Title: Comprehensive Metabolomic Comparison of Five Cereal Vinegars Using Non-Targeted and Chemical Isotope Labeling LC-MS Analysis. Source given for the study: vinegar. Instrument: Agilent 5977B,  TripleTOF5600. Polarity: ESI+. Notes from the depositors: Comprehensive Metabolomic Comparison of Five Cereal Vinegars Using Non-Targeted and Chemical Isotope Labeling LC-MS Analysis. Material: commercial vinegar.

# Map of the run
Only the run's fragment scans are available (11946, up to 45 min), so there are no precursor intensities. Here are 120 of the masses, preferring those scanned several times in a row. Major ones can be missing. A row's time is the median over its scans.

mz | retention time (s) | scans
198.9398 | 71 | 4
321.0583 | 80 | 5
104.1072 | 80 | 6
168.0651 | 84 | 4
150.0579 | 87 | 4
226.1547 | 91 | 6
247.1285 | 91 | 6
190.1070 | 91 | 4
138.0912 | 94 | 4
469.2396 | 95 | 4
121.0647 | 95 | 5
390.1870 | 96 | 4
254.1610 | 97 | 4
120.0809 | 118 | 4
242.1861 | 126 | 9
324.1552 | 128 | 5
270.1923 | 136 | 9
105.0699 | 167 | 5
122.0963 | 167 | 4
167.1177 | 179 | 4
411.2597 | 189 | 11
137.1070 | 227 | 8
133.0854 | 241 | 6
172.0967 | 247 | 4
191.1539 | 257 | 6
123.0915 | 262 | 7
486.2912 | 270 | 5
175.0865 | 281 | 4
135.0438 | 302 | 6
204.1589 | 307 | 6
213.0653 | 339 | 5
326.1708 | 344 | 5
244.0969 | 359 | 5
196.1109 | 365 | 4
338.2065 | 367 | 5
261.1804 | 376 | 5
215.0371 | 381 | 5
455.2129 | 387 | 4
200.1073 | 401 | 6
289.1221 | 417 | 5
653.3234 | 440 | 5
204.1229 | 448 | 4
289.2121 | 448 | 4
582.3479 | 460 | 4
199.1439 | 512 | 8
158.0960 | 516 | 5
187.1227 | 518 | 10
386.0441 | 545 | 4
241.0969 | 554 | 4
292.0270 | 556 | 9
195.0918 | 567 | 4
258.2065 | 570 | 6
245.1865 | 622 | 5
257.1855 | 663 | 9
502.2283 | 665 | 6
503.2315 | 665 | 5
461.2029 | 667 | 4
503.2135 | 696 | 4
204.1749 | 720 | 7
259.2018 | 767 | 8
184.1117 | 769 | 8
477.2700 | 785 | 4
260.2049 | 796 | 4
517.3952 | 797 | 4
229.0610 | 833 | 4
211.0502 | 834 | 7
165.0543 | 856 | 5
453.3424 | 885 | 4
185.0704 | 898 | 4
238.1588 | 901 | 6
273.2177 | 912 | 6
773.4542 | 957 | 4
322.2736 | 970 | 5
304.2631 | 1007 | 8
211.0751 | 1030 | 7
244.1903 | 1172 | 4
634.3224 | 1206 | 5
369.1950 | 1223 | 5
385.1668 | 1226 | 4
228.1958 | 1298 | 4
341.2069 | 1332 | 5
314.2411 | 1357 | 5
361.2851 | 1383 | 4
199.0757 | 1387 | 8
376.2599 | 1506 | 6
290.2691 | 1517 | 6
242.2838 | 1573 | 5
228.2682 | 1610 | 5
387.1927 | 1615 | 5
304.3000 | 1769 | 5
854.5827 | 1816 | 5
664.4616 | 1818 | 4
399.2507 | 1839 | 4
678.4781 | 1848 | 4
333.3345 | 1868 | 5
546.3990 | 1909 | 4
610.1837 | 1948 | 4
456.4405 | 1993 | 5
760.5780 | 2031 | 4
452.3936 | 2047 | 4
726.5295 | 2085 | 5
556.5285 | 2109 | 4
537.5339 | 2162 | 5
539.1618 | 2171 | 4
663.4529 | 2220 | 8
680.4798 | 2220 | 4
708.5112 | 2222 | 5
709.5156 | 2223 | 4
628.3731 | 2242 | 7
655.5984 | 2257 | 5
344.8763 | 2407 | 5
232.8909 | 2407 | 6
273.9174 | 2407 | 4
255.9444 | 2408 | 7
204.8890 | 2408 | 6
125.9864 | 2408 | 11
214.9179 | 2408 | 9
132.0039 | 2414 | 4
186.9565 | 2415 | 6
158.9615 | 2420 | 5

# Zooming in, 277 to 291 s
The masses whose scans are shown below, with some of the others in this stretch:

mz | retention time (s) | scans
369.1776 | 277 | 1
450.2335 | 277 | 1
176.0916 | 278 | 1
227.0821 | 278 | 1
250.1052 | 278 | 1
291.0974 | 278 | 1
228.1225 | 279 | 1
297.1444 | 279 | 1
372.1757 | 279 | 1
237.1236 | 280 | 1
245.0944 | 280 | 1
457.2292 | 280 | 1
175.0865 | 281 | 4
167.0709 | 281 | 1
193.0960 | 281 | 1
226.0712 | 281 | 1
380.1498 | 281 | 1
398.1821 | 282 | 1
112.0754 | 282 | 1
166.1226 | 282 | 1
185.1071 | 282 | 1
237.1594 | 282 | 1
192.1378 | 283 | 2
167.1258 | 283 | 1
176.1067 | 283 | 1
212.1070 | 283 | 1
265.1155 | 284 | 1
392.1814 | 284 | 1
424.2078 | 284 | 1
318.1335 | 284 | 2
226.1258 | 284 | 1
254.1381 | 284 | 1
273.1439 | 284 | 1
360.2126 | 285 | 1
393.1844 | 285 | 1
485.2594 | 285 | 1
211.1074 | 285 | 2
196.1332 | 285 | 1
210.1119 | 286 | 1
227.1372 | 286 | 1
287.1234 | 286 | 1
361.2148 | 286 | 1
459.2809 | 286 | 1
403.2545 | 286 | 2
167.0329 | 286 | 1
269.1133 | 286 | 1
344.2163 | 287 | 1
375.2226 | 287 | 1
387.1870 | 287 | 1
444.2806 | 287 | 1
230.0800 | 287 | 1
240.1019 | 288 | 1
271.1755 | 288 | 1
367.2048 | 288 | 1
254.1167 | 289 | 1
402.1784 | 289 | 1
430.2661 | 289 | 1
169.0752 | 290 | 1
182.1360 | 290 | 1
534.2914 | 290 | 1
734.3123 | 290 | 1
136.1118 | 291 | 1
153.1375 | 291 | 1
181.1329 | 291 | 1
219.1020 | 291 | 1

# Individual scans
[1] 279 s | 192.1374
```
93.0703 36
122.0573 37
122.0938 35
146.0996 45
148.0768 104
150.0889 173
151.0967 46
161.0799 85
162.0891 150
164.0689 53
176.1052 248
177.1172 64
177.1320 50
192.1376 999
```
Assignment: Best ion formula, uncertain: C12H18NO+.

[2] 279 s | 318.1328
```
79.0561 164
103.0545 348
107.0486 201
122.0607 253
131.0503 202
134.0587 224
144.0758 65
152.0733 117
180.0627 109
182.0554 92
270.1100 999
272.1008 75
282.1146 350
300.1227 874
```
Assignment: Mass differences fit H2O to 300.1227. By mass alone: 103.0545 C8H7+.

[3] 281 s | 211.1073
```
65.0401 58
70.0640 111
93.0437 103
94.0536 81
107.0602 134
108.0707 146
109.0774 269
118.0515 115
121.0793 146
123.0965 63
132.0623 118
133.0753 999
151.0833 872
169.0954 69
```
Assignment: Best ion formula, uncertain: C10H15N2O3+. This spectrum alone may not be enough to confirm it.

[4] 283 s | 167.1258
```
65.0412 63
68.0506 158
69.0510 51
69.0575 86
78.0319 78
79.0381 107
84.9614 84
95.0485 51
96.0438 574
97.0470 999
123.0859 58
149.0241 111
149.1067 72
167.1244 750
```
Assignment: Ion formula C10H16NO+; adduct and structure open. The selected precursor is its M+1 isotope peak.

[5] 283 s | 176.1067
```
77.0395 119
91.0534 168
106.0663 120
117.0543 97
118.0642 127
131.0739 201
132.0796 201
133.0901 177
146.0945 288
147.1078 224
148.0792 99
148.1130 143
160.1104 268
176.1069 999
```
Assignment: Likely formula C11H13NO ([M+H]+, ion C11H14NO+).

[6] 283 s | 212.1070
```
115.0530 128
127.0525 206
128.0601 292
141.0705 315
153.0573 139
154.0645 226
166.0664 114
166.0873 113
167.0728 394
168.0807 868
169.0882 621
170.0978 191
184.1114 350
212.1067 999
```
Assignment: Ion formula C14H14NO+; adduct and structure open.
Assigned peaks: m/z 141.0705 C11H9+ (loss of C3H5NO); m/z 153.0573 C11H7N+•; m/z 154.0645 C11H8N+ (loss of C3H6O); m/z 166.0664 C12H8N+ (loss of C2H6O); m/z 167.0728 C12H9N+•; m/z 168.0807 C12H10N+ (loss of C2H4O); m/z 169.0882 C12H11N+•; m/z 170.0978 C12H12N+ (loss of C2H2O); m/z 184.1114 C13H14N+ (loss of CO); m/z 212.1067 C14H14NO+ (precursor)

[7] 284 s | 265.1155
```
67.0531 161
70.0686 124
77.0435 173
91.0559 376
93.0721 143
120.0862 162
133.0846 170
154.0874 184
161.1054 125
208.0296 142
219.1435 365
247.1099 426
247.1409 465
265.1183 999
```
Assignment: Ion formula C11H18N2NaO4+; adduct and structure open. This ion alone may not settle the call.

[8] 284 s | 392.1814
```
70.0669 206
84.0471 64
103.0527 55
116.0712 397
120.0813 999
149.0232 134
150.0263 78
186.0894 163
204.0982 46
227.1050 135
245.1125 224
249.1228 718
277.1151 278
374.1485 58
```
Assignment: [M+H]+ of C19H25N3O6; probably Phe-Glu-Pro, NC(Cc1ccccc1)C(=O)NC(CCC(=O)O)C(=O)N1CCCC1C(=O)O or a near isomer. Likely class: Carboxylic acids and derivatives.
Assigned peaks: m/z 116.0712 C5H10NO2+; m/z 120.0813 C8H10N+; m/z 149.0232 C8H5O3+; m/z 204.0982 C7H14N3O4+; m/z 227.1050 C13H13N3O+•; m/z 245.1125 C10H17N2O5+; m/z 249.1228 C13H17N2O3+

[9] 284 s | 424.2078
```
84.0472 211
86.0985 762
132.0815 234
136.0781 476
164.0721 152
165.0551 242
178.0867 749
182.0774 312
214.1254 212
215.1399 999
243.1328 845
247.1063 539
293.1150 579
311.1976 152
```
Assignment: By mass alone: 132.0815 C9H10N+.

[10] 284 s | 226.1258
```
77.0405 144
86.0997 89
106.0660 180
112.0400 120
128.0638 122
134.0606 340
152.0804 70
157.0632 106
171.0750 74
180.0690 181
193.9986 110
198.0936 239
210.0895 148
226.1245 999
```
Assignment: Best ion formula, uncertain: C11H17N2O3+. The selected precursor is its M+1 isotope peak.

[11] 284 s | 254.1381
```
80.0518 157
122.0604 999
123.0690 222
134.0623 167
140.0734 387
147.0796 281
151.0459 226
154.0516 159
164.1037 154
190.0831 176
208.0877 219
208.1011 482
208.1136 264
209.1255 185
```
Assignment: Unassigned.

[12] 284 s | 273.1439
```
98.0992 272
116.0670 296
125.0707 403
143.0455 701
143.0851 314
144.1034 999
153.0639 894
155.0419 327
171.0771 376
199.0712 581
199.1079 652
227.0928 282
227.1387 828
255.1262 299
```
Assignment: Best ion formula, uncertain: C12H21N2O5+.
Assigned peaks: m/z 125.0707 C6H9N2O+; m/z 143.0455 C5H7N2O3+; m/z 143.0851 C11H11+; m/z 144.1034 C7H14NO2+; m/z 171.0771 C7H11N2O3+; m/z 199.0712 C8H11N2O4+ (loss of C4H10O); m/z 199.1079 C9H15N2O3+ (loss of C3H6O2); m/z 227.0928 C11H15O5+ (loss of CH6N2); m/z 227.1387 C11H19N2O3+ (loss of CH2O2)

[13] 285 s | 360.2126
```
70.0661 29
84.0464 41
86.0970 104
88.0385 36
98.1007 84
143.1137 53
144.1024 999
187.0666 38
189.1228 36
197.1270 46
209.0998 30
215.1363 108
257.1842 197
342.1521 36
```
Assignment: [M+H]+ of C16H29N3O6; a weak lead is Glu-Ile-Val, CCC(C)C(NC(=O)C(N)CCC(=O)O)C(=O)NC(C(=O)O)C(C)C or something close to it. A better scan would help confirm this.
Assigned peaks: m/z 86.0970 C5H12N+; m/z 144.1024 C7H14NO2+
Structure candidates for C16H29N3O6 [M+H]+, most likely first: Glu-Ile-Val, CCC(C)C(NC(=O)C(N)CCC(=O)O)C(=O)NC(C(=O)O)C(C)C, p=31%; Glu-Leu-Val, CC(C)CC(NC(=O)C(N)CCC(=O)O)C(=O)NC(C(=O)O)C(C)C, p=8%; other, p=61%

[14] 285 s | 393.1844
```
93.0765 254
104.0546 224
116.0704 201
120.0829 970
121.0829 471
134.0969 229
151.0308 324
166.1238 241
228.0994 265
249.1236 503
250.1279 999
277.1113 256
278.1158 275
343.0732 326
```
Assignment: [M+H]+ of C19H25N3O6; a weak lead is Phe-Glu-Pro, NC(Cc1ccccc1)C(=O)NC(CCC(=O)O)C(=O)N1CCCC1C(=O)O or something close to it. The selected precursor is its M+1 isotope peak.

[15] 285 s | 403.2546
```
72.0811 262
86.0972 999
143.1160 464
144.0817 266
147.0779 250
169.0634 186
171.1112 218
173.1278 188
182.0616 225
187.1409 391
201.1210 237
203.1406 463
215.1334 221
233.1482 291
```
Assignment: By mass alone: 144.0817 C10H10N+, 86.0972 C5H12N+, 72.0811 C4H10N+. Possible markers: 86.0972 (leucine or isoleucine immonium).

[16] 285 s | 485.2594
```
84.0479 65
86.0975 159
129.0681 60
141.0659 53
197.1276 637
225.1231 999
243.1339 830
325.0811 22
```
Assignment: Ion formula C22H37N4O8+; adduct and structure open.
Assigned peaks: m/z 86.0975 C5H12N+; m/z 141.0659 C6H9N2O2+; m/z 197.1276 C10H17N2O2+; m/z 225.1231 C11H17N2O3+; m/z 243.1339 C11H19N2O4+

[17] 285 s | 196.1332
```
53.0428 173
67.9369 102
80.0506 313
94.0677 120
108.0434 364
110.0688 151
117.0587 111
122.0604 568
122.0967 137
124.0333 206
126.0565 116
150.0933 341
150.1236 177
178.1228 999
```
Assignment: Ion formula C11H18NO2+; adduct and structure open.
Assigned peaks: m/z 80.0506 C5H6N+; m/z 117.0587 C8H7N+•; m/z 122.0604 C7H8NO+ (loss of C4H10O); m/z 122.0967 C8H12N+ (loss of C3H6O2); m/z 178.1228 C11H16NO+ (loss of H2O)

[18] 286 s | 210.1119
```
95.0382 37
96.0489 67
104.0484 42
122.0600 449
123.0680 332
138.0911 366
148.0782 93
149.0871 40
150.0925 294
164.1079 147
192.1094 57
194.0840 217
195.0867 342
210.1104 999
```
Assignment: Mass differences fit CH2O2 to 164.1079, C2H4O2 to 150.0925. By mass alone: 164.1079 C10H14NO+, 150.0925 C9H12NO+.

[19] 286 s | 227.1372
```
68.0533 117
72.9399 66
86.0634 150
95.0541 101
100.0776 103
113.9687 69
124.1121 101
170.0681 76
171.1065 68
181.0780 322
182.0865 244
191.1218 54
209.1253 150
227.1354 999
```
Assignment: By mass alone: 124.1121 C8H14N+.

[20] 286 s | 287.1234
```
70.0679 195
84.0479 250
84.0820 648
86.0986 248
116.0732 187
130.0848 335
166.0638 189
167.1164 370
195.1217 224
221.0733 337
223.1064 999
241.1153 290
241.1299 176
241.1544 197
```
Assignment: By mass alone: 84.0820 C5H10N+. Possible markers: 84.0820 (lysine or pipecolate immonium).

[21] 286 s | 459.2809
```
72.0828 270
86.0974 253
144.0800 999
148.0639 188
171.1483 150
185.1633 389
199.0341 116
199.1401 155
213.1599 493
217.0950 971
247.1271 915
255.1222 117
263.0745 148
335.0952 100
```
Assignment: Best ion formula, uncertain: C21H39N4O7+.
Assigned peaks: m/z 86.0974 C5H12N+; m/z 144.0800 C10H10N+; m/z 148.0639 C8H8N2O+•; m/z 199.0341 C7H7N2O5+; m/z 213.1599 C11H21N2O2+; m/z 263.0745 C8H13N3O7+•

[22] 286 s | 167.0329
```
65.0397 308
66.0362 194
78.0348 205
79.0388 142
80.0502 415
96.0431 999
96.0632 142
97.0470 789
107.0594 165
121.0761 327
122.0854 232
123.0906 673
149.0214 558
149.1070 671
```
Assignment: By mass alone: 79.0388 C2H7O3+, 65.0397 C5H5+.

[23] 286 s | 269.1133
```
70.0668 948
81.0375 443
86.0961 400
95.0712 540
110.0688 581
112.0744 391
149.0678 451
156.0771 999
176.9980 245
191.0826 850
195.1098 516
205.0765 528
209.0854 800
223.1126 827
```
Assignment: Best ion formula, uncertain: C12H17N2O5+.

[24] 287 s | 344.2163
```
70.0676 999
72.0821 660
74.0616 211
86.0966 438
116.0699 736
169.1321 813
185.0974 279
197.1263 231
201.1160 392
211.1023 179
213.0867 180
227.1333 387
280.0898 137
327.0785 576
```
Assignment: By mass alone: 116.0699 C5H10NO2+, 86.0966 C5H12N+. Possible markers: 86.0966 (leucine or isoleucine immonium).

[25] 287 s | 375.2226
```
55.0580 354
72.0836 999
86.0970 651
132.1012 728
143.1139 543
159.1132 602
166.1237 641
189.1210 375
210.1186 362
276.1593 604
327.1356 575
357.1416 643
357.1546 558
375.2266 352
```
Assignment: Best ion formula, uncertain: C16H31N4O6+.

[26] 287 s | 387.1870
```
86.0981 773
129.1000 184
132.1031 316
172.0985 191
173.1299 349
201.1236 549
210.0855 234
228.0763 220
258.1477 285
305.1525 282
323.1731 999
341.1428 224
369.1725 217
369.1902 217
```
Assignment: Likely formula C16H26N4O7 ([M+H]+, ion C16H27N4O7+).
Assigned peaks: m/z 132.1031 C6H14NO2+; m/z 173.1299 C8H17N2O2+; m/z 201.1236 C9H17N2O3+; m/z 323.1731 C15H23N4O4+ (loss of CH2O2 + H2O)

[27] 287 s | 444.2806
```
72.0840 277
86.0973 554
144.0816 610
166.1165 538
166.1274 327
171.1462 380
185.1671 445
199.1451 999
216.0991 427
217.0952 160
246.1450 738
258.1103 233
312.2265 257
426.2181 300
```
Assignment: Best ion formula, uncertain: C20H38N5O6+.
Assigned peaks: m/z 86.0973 C5H12N+; m/z 144.0816 C10H10N+; m/z 199.1451 C10H19N2O2+; m/z 216.0991 C8H14N3O4+; m/z 246.1450 C10H20N3O4+; m/z 312.2265 C11H30N5O5+
Structure candidates for C20H37N5O6 [M+H]+, most likely first: CCC(C)C(NC(=O)C(NC(=O)C(N)C(C)C)C(C)C)C(=O)NC(CC(N)=O)C(=O)O, p=20%; CC(C)CC(NC(=O)C(N)C(C)C)C(=O)NC(C(=O)NC(CC(N)=O)C(=O)O)C(C)C, p=3%; other, p=77%

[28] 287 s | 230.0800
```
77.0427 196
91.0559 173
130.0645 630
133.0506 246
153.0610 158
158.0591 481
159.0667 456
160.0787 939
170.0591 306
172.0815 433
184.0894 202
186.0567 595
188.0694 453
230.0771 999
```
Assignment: Mass differences fit C2H2O to 188.0694, C2H4O2 to 170.0591.

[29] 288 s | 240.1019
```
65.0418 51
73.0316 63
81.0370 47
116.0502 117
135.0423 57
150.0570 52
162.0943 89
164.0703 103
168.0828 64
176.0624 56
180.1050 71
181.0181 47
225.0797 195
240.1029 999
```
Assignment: Likely formula C15H13NO2 ([M+H]+, ion C15H14NO2+).

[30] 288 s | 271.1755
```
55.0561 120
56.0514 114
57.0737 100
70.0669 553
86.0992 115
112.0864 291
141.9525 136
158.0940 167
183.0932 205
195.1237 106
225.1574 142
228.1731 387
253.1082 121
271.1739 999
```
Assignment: No annotation.

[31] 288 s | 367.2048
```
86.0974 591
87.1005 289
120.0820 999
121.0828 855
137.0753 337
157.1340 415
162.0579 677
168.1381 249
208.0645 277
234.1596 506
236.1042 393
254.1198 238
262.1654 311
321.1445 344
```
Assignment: [M+H]+ of C18H27N3O5; a weak lead is Phe-Leu-Ser, CC(C)CC(NC(=O)C(N)Cc1ccccc1)C(=O)NC(CO)C(=O)O or something close to it. The selected precursor is its M+1 isotope peak.

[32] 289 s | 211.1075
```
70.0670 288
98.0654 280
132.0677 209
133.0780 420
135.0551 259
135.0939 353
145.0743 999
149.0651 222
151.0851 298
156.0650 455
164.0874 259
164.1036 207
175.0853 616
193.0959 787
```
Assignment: Best ion formula, uncertain: C10H15N2O3+. This ion alone may not settle the call.

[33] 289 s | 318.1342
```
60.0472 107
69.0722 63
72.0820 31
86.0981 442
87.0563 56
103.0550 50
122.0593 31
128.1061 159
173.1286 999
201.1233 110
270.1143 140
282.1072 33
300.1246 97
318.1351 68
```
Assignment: Best ion formula, uncertain: C17H20NO5+. This spectrum alone may not be enough to confirm it. Some main peaks are unassigned, so the spectrum may be mixed.

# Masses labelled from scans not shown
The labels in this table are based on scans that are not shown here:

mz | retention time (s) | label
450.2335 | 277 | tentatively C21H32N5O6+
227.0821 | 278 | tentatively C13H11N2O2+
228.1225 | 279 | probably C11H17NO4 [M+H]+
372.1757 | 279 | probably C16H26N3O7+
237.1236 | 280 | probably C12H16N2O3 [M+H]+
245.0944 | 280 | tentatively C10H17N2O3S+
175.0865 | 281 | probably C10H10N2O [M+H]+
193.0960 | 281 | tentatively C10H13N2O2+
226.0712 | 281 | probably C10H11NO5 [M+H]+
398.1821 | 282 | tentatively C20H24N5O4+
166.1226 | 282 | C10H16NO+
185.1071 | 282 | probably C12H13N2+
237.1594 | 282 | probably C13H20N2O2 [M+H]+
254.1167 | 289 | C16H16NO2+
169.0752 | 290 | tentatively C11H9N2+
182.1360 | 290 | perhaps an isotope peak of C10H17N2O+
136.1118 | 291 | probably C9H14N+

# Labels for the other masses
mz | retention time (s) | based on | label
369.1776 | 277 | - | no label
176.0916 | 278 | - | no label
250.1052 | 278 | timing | probably [M+Na]+ of the molecule that gives 228.1225 (C11H17NO4)
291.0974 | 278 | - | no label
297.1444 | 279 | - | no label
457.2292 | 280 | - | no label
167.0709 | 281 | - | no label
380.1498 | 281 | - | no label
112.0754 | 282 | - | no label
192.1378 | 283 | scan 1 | tentatively C12H18NO+
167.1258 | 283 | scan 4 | perhaps an isotope peak of C10H16NO+
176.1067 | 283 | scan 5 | probably C11H13NO [M+H]+
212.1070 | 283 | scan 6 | C14H14NO+
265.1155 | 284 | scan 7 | probably C11H18N2NaO4+
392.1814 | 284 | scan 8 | likely Phe-Glu-Pro or an isomer, C19H25N3O6 [M+H]+
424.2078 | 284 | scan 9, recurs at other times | no label (perhaps background, or a peak's tail)
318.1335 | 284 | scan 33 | tentatively C17H20NO5+ (the spectrum may be mixed)
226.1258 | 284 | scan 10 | perhaps an isotope peak of C11H17N2O3+
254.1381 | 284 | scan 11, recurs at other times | no label (perhaps background, or a peak's tail)
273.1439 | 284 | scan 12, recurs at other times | tentatively C12H21N2O5+ (perhaps background, or a peak's tail)
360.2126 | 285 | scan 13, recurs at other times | tentatively Glu-Ile-Val or an isomer, C16H29N3O6 [M+H]+ (perhaps background, or a peak's tail)
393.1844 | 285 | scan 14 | perhaps an isotope peak of C19H26N3O6+
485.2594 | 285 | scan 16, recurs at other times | C22H37N4O8+ (perhaps background, or a peak's tail)
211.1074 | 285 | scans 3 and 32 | tentatively C10H15N2O3+
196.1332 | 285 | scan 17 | C11H18NO2+
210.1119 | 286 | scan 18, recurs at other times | no label (perhaps background, or a peak's tail)
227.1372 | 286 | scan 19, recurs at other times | no label (perhaps background, or a peak's tail)
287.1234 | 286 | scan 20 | no label
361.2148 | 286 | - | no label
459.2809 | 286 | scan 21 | tentatively C21H39N4O7+
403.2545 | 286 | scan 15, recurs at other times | no label (perhaps background, or a peak's tail)
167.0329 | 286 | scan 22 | no label
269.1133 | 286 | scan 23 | tentatively C12H17N2O5+
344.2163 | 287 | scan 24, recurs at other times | no label (perhaps background, or a peak's tail)
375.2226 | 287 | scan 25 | tentatively C16H31N4O6+
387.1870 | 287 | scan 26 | probably C16H26N4O7 [M+H]+
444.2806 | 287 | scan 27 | tentatively C20H38N5O6+
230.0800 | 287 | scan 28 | no label
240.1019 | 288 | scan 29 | probably C15H13NO2 [M+H]+
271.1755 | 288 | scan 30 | no label
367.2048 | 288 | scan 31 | perhaps an isotope peak of C18H28N3O5+
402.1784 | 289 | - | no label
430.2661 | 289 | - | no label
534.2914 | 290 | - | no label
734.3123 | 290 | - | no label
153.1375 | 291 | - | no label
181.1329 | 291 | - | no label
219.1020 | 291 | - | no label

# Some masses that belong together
- At 279 s, 2 masses probably come from one molecule, C11H17NO4: 228.1225 [M+H]+ and 250.1052 [M+Na]+.